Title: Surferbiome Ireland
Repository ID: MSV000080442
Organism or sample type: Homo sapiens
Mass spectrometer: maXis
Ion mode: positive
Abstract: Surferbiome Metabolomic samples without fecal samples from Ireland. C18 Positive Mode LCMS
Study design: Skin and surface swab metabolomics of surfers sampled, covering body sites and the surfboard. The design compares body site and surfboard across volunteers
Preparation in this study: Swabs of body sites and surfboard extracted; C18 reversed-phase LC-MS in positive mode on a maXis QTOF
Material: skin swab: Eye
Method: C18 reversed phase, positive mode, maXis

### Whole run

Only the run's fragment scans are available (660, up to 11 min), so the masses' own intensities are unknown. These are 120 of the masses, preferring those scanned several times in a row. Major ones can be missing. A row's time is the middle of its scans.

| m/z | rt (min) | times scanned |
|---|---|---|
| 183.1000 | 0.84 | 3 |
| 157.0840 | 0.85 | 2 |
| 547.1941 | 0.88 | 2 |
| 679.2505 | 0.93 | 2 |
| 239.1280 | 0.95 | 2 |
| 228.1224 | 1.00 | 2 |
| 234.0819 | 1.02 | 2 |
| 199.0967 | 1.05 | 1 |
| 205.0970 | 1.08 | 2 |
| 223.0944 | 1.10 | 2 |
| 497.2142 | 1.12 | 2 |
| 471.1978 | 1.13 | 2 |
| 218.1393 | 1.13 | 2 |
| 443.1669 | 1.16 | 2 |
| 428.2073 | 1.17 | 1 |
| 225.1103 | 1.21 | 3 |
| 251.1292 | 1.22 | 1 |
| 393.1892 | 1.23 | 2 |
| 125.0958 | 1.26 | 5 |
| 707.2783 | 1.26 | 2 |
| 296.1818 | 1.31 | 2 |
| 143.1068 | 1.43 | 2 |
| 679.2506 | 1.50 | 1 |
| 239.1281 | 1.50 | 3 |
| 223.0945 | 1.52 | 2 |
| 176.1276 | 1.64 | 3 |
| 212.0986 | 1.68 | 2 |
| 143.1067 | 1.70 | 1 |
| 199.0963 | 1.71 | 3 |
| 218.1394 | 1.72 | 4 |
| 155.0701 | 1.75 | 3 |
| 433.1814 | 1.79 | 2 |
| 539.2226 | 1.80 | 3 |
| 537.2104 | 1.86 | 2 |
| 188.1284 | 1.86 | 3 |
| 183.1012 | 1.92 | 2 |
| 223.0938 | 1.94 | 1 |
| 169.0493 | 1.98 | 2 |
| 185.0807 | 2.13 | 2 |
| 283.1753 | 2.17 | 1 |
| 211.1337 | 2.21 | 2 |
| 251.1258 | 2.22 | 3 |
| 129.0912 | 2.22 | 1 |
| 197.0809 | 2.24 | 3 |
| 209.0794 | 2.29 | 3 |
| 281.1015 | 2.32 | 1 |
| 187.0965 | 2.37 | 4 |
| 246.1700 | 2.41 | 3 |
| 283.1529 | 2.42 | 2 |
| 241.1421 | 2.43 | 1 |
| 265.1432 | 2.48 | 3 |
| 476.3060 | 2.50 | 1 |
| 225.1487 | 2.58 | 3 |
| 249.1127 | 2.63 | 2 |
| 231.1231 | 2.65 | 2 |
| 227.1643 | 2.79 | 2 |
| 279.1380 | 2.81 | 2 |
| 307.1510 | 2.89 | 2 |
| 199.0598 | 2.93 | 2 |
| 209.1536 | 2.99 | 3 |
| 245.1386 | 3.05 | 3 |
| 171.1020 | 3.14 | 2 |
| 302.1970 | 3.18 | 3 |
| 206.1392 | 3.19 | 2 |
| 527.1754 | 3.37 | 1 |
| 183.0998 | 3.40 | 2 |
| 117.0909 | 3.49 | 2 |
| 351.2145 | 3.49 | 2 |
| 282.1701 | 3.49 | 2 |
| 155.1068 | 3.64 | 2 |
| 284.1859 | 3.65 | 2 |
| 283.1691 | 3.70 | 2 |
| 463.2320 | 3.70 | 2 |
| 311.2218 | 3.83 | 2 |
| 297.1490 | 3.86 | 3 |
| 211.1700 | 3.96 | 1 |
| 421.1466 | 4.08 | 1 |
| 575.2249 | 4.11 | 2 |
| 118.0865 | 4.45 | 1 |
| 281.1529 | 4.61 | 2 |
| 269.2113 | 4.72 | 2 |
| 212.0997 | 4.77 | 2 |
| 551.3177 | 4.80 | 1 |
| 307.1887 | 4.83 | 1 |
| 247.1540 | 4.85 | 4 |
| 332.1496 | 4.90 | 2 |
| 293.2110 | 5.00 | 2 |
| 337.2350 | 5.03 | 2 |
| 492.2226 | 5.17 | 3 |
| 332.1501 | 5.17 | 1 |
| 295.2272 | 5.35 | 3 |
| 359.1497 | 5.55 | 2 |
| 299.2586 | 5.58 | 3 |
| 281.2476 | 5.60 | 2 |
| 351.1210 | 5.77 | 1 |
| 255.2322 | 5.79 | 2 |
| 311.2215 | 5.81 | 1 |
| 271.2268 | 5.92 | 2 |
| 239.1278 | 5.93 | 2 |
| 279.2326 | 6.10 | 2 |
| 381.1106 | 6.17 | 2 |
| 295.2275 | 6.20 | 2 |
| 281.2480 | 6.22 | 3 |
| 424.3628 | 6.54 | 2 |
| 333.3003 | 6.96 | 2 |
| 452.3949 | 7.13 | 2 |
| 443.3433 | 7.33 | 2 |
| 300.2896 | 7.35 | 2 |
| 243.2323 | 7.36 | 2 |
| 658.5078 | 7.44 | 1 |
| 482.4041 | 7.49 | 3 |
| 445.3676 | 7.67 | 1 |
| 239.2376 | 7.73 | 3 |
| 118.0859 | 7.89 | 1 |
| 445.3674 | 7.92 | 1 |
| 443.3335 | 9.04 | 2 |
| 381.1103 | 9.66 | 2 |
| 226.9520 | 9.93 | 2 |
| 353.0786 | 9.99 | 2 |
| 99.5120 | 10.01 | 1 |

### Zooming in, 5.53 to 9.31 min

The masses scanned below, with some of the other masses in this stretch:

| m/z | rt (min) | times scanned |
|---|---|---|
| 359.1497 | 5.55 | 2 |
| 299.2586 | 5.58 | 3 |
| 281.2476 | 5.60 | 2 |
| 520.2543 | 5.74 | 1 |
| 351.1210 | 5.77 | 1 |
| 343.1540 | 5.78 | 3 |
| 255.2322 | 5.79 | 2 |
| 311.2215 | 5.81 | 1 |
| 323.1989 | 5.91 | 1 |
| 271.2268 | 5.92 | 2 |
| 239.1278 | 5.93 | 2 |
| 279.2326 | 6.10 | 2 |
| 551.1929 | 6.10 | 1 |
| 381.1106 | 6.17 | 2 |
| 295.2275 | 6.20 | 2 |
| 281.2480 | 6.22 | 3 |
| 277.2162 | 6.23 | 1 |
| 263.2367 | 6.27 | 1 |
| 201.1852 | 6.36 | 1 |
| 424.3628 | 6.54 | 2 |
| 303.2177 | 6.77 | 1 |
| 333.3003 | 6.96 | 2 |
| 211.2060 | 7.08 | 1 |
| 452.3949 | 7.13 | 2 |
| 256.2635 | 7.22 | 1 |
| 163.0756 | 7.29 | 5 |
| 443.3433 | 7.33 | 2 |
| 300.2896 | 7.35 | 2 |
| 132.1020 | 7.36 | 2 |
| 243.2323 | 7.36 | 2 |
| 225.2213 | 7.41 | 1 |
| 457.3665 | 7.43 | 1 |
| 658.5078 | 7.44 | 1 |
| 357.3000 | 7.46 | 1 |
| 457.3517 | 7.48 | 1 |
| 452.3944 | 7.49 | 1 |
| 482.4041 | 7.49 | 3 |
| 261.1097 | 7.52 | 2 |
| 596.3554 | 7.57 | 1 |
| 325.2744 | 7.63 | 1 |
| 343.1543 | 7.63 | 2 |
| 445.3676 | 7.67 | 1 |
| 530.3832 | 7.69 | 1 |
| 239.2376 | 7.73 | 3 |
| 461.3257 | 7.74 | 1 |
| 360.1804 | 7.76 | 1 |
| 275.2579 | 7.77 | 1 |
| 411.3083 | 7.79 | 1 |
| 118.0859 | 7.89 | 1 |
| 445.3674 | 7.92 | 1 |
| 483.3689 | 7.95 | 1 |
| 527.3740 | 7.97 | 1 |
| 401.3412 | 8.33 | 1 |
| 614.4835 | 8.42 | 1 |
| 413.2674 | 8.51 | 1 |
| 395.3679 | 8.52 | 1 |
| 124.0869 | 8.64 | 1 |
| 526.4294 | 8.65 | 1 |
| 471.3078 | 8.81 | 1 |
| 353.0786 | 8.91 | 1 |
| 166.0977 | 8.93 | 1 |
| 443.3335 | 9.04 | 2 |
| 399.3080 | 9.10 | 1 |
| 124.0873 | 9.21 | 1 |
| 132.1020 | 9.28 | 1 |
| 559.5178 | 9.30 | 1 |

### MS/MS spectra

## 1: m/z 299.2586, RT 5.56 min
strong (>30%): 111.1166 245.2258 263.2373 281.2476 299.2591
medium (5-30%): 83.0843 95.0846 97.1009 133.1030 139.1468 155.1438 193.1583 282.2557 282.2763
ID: Ion formula C18H35O3+; adduct and structure open.
Peak formulas, by exact mass:
299.2591 C18H35O3+ (precursor)
281.2476 C18H33O2+ loss of H2O
263.2373 C18H31O+ loss of 2 H2O
245.2258 C18H29+ loss of 3 H2O
155.1438 C10H19O+
111.1166 C8H15+
97.1009 C7H13+
95.0846 C7H11+

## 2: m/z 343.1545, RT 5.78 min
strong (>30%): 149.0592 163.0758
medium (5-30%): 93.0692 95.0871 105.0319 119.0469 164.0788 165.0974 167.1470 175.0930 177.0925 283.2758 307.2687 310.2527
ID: Ion C20H23O5+, likely [M+H]+ of C20H22O5; structure open.
Peak formulas, by exact mass:
163.0758 C10H11O2+
149.0592 C9H9O2+
93.0692 C7H9+
Chance of each structure for C20H22O5 [M+H]+:
42% Di(propylene glycol) dibenzoate, CC(COCC(C)OC(=O)c1ccccc1)OC(=O)c1ccccc1
58% other

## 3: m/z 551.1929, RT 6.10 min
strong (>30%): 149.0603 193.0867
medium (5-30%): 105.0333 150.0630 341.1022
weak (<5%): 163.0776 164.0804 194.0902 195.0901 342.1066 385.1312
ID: Ion C30H31O10+, likely [M+H]+ of C30H30O10; structure open. Likely class: Benzene and substituted derivatives.
Peak formulas, by exact mass:
341.1022 C19H17O6+
193.0867 C11H13O3+
149.0603 C9H9O2+
105.0333 C7H5O+
Chance of each structure for C30H30O10 [M+H]+:
22% O=C(OCCOCCOC(=O)c1ccccc1C(=O)OCCOCCOC(=O)c1ccccc1)c1ccccc1 (in silico)
78% other

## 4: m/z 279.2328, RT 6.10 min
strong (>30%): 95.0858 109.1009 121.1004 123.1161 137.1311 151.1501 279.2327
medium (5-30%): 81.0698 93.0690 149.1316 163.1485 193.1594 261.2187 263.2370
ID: Ion formula C18H31O2+; adduct and structure open.
Peak formulas, by exact mass:
279.2327 C18H31O2+ (precursor)
193.1594 C13H21O+ loss of C5H10O
163.1485 C12H19+
149.1316 C11H17+
123.1161 C9H15+
121.1004 C9H13+
109.1009 C8H13+
95.0858 C7H11+
93.0690 C7H9+
81.0698 C6H9+

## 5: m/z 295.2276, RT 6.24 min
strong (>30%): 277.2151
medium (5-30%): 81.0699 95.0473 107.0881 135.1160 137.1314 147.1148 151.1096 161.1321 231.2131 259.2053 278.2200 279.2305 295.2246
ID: Ion formula C18H31O3+; adduct and structure open.
Peak formulas, by exact mass:
295.2246 C18H31O3+ (precursor)
277.2151 C18H29O2+ loss of H2O
259.2053 C18H27O+ loss of 2 H2O
161.1321 C12H17+
135.1160 C10H15+
81.0699 C6H9+

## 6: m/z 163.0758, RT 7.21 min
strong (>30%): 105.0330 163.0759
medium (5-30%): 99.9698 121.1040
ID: Ion formula C10H11O2+; adduct and structure open. May be an in-source fragment.
Peak formulas, by exact mass:
163.0759 C10H11O2+ (precursor)
105.0330 C7H5O+ loss of C3H6O

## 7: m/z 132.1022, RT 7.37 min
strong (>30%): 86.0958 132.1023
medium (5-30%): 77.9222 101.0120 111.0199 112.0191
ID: Ion C6H14NO2+, likely [M+H]+ of C6H13NO2; structure open. Likely class: Carboxylic acids and derivatives.
Peak formulas, by exact mass:
132.1023 C6H14NO2+ (precursor)
86.0958 C5H12N+ loss of CH2O2
Chance of each structure for C6H13NO2 [M+H]+:
19% Isoleucine, CCC(C)C(N)C(=O)O
5% Leucine, CC(C)CC(N)C(=O)O
76% other

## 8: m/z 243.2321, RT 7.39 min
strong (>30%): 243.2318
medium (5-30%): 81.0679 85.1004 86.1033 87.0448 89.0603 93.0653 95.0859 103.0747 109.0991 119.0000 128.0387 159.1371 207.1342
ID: Ion C15H31O2+, likely [M+H]+ of C15H30O2; structure open.

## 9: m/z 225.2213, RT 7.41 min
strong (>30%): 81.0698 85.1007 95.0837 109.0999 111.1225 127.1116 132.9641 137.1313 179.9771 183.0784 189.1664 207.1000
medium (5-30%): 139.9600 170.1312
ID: Ion formula C15H29O+; adduct and structure open. A better scan would help confirm this.

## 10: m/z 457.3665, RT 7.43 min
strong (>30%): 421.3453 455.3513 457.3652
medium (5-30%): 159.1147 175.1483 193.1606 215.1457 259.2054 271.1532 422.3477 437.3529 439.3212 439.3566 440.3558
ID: Tentative composition C30H49O3+.

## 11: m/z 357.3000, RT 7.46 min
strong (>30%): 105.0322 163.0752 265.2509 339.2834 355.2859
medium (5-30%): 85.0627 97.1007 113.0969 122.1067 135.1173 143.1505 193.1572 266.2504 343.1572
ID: Ion formula C21H41O4+; adduct and structure open.

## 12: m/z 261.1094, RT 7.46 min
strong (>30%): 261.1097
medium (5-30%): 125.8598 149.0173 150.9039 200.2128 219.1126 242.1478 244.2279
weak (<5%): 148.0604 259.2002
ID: Tentative composition C13H18NaO4+. Another ion of the same compound would help confirm this.

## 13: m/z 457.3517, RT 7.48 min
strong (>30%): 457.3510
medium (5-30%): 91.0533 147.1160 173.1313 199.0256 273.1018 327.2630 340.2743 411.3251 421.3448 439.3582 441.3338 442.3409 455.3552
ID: Tentative composition C24H50NaO6+. Another ion of the same compound would help confirm this.

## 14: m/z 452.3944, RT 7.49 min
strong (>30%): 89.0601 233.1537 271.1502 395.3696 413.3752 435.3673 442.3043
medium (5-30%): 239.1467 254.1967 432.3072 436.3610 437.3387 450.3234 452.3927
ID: Tentative composition C24H54NO6+. A better scan would help confirm this.

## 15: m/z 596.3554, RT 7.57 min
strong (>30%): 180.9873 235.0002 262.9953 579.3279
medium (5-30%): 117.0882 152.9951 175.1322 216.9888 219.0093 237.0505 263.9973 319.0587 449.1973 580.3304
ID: Tentative composition C28H55NO10P+.
Peak formulas, by exact mass:
579.3279 C28H52O10P+ loss of NH3
262.9953 C8H8O8P+
235.0002 C7H8O7P+
219.0093 C10H6NO3P+•
216.9888 C7H6O6P+
175.1322 C9H19O3+
152.9951 C3H6O5P+

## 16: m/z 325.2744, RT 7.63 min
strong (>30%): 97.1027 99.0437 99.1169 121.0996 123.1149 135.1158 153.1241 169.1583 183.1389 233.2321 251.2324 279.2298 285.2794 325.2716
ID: Ion formula C20H37O3+; adduct and structure open.

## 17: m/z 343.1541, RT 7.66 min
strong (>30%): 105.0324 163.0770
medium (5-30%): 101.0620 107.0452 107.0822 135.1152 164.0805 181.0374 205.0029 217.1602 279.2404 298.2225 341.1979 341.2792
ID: Ion formula C20H23O5+; adduct and structure open. A better scan would help confirm this. Some main peaks are unassigned, so the spectrum may be mixed.

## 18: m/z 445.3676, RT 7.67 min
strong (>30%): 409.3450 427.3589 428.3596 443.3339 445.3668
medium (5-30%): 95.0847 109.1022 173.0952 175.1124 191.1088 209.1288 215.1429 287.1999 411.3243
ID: Ion formula C29H49O3+; adduct and structure open.
Peak formulas, by exact mass:
445.3668 C29H49O3+ (precursor)
427.3589 C29H47O2+ loss of H2O
411.3243 C28H43O2+
409.3450 C29H45O+ loss of 2 H2O
287.1999 C19H27O2+
215.1429 C15H19O+
175.1124 C12H15O+
173.0952 C12H13O+
109.1022 C8H13+
95.0847 C7H11+

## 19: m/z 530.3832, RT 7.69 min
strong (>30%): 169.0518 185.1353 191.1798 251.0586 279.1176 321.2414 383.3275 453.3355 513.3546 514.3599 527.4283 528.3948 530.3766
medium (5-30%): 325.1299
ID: Tentative composition C32H52NO5+.

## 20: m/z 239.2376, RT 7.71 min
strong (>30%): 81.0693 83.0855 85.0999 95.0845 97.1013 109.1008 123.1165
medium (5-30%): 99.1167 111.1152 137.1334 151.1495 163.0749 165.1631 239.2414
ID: Ion formula C16H31O+; adduct and structure open. Likely class: Fatty Acyls.
Peak formulas, by exact mass:
165.1631 C12H21+ loss of C4H10O
137.1334 C10H17+
123.1165 C9H15+
109.1008 C8H13+
99.1167 C7H15+
97.1013 C7H13+
83.0855 C6H11+
81.0693 C6H9+

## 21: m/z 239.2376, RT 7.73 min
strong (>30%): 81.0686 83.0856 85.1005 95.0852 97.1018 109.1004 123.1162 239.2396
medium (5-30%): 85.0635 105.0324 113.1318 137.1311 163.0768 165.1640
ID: Ion formula C16H31O+; adduct and structure open. Likely class: Fatty Acyls.
Peak formulas, by exact mass:
239.2396 C16H31O+ (precursor)
165.1640 C12H21+ loss of C4H10O
123.1162 C9H15+
113.1318 C8H17+
109.1004 C8H13+
97.1018 C7H13+
95.0852 C7H11+
85.1005 C6H13+
83.0856 C6H11+

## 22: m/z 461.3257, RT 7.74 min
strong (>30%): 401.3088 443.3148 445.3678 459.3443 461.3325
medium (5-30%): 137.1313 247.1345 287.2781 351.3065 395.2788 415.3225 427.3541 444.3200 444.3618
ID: Tentative composition C28H45O5+.

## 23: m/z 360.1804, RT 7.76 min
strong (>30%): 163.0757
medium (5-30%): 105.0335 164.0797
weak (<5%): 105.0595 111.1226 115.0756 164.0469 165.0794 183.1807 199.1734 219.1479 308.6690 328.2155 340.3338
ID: [M+NH4]+ of C20H22O5; best candidate, uncertain: Di(propylene glycol) dibenzoate, CC(COCC(C)OC(=O)c1ccccc1)OC(=O)c1ccccc1. Likely class: Benzene and substituted derivatives.
Peak formulas, by exact mass:
163.0757 C10H11O2+
115.0756 C6H11O2+
105.0335 C7H5O+
Chance of each structure for C20H22O5 [M+NH4]+:
60% Di(propylene glycol) dibenzoate, CC(COCC(C)OC(=O)c1ccccc1)OC(=O)c1ccccc1
14% 2-(2-benzoyloxypropoxy)propyl benzoate, CC(COC(=O)c1ccccc1)OCC(C)OC(=O)c1ccccc1
6% 2-(1-benzoyloxypropan-2-yloxy)propyl benzoate, CC(COC(=O)c1ccccc1)OC(C)COC(=O)c1ccccc1
4% 3-(3-benzoyloxypropoxy)propyl benzoate, O=C(OCCCOCCCOC(=O)c1ccccc1)c1ccccc1
16% other

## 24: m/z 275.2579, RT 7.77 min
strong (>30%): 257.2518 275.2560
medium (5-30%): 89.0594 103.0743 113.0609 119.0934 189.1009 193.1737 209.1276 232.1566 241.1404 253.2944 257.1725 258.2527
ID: Tentative composition C16H35O3+. A better scan would help confirm this. Some main peaks are unassigned, so the spectrum may be mixed.

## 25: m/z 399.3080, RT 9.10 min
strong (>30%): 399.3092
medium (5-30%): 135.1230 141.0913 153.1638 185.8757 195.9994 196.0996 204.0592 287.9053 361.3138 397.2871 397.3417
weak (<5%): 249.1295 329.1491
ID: Fragments with one fitting formula: 153.1638 C11H21+, 141.0913 C8H13O2+. No formula scored well. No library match.

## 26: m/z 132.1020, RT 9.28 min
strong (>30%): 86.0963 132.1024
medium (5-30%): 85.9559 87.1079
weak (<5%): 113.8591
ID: Ion C6H14NO2+, likely [M+H]+ of C6H13NO2; structure open. Likely class: Carboxylic acids and derivatives.
Peak formulas, by exact mass:
132.1024 C6H14NO2+ (precursor)
86.0963 C5H12N+ loss of CH2O2
Chance of each structure for C6H13NO2 [M+H]+:
26% Isoleucine, CCC(C)C(N)C(=O)O
4% Leucine, CC(C)CC(N)C(=O)O
70% other

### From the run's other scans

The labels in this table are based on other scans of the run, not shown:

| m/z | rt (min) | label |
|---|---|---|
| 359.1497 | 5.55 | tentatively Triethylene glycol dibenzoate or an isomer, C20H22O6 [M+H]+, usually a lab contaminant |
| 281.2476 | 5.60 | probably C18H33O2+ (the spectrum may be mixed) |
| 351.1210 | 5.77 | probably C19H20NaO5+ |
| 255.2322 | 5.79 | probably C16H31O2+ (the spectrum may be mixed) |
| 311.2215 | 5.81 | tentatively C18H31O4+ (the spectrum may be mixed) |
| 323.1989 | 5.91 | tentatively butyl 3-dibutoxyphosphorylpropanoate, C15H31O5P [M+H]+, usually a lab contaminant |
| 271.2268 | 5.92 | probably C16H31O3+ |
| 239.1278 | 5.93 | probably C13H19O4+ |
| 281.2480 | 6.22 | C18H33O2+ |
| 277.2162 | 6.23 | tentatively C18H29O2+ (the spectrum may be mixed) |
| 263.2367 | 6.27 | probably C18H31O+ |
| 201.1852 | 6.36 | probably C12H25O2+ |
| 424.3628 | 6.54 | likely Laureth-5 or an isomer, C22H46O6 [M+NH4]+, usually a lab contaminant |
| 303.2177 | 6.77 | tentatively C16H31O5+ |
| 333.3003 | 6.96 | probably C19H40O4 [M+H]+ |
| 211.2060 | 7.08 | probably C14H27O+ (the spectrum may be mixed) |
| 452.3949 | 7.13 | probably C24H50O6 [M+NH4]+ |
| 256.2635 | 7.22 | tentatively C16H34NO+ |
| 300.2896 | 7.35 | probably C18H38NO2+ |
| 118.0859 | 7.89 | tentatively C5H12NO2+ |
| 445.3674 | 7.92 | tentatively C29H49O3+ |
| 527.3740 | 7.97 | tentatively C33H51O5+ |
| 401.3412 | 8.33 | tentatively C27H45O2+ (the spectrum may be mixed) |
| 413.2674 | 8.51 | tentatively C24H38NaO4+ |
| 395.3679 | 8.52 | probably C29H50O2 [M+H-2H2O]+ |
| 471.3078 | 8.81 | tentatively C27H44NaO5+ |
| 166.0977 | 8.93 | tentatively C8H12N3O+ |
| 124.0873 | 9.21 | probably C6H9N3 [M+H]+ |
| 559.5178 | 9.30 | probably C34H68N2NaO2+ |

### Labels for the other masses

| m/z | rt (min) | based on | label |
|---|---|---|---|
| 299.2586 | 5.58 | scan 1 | C18H35O3+ |
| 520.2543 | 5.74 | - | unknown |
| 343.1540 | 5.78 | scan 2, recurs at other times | probably C20H22O5 [M+H]+ (perhaps background, or a peak's tail) |
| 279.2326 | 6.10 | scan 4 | C18H31O2+ |
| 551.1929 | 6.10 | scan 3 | probably C30H30O10 [M+H]+ |
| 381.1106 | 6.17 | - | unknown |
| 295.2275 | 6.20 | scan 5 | C18H31O3+ |
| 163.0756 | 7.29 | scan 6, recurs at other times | C10H11O2+ (perhaps background, or a peak's tail) |
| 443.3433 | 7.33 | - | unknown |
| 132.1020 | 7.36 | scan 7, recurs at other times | probably C6H13NO2 [M+H]+ (perhaps background, or a peak's tail) |
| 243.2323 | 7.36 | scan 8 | probably C15H30O2 [M+H]+ |
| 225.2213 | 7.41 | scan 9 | probably C15H29O+ |
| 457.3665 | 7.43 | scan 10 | tentatively C30H49O3+ |
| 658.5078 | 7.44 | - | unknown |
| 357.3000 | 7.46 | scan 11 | probably C21H41O4+ |
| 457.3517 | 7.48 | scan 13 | tentatively C24H50NaO6+ |
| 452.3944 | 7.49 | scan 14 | tentatively C24H54NO6+ |
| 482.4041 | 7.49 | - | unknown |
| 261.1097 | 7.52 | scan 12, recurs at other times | tentatively C13H18NaO4+ (perhaps background, or a peak's tail) |
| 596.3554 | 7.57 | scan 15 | tentatively C28H55NO10P+ |
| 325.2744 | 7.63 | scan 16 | probably C20H37O3+ |
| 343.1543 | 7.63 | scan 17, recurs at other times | probably C20H23O5+ (the spectrum may be mixed) (perhaps background, or a peak's tail) |
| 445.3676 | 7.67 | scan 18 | C29H49O3+ |
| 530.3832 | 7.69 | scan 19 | tentatively C32H52NO5+ |
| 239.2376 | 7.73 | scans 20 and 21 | C16H31O+ |
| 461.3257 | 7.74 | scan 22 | tentatively C28H45O5+ |
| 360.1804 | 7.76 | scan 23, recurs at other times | tentatively Di(propylene glycol) dibenzoate, C20H22O5 [M+NH4]+, usually a lab contaminant (perhaps background, or a peak's tail) |
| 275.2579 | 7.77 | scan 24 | tentatively C16H35O3+ (the spectrum may be mixed) |
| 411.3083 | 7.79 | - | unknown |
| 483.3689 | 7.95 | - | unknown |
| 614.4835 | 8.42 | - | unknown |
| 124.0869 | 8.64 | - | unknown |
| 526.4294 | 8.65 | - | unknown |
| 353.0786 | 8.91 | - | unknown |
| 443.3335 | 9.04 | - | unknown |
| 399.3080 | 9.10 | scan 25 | unknown |
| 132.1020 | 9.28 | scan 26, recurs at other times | probably C6H13NO2 [M+H]+ (perhaps background, or a peak's tail) |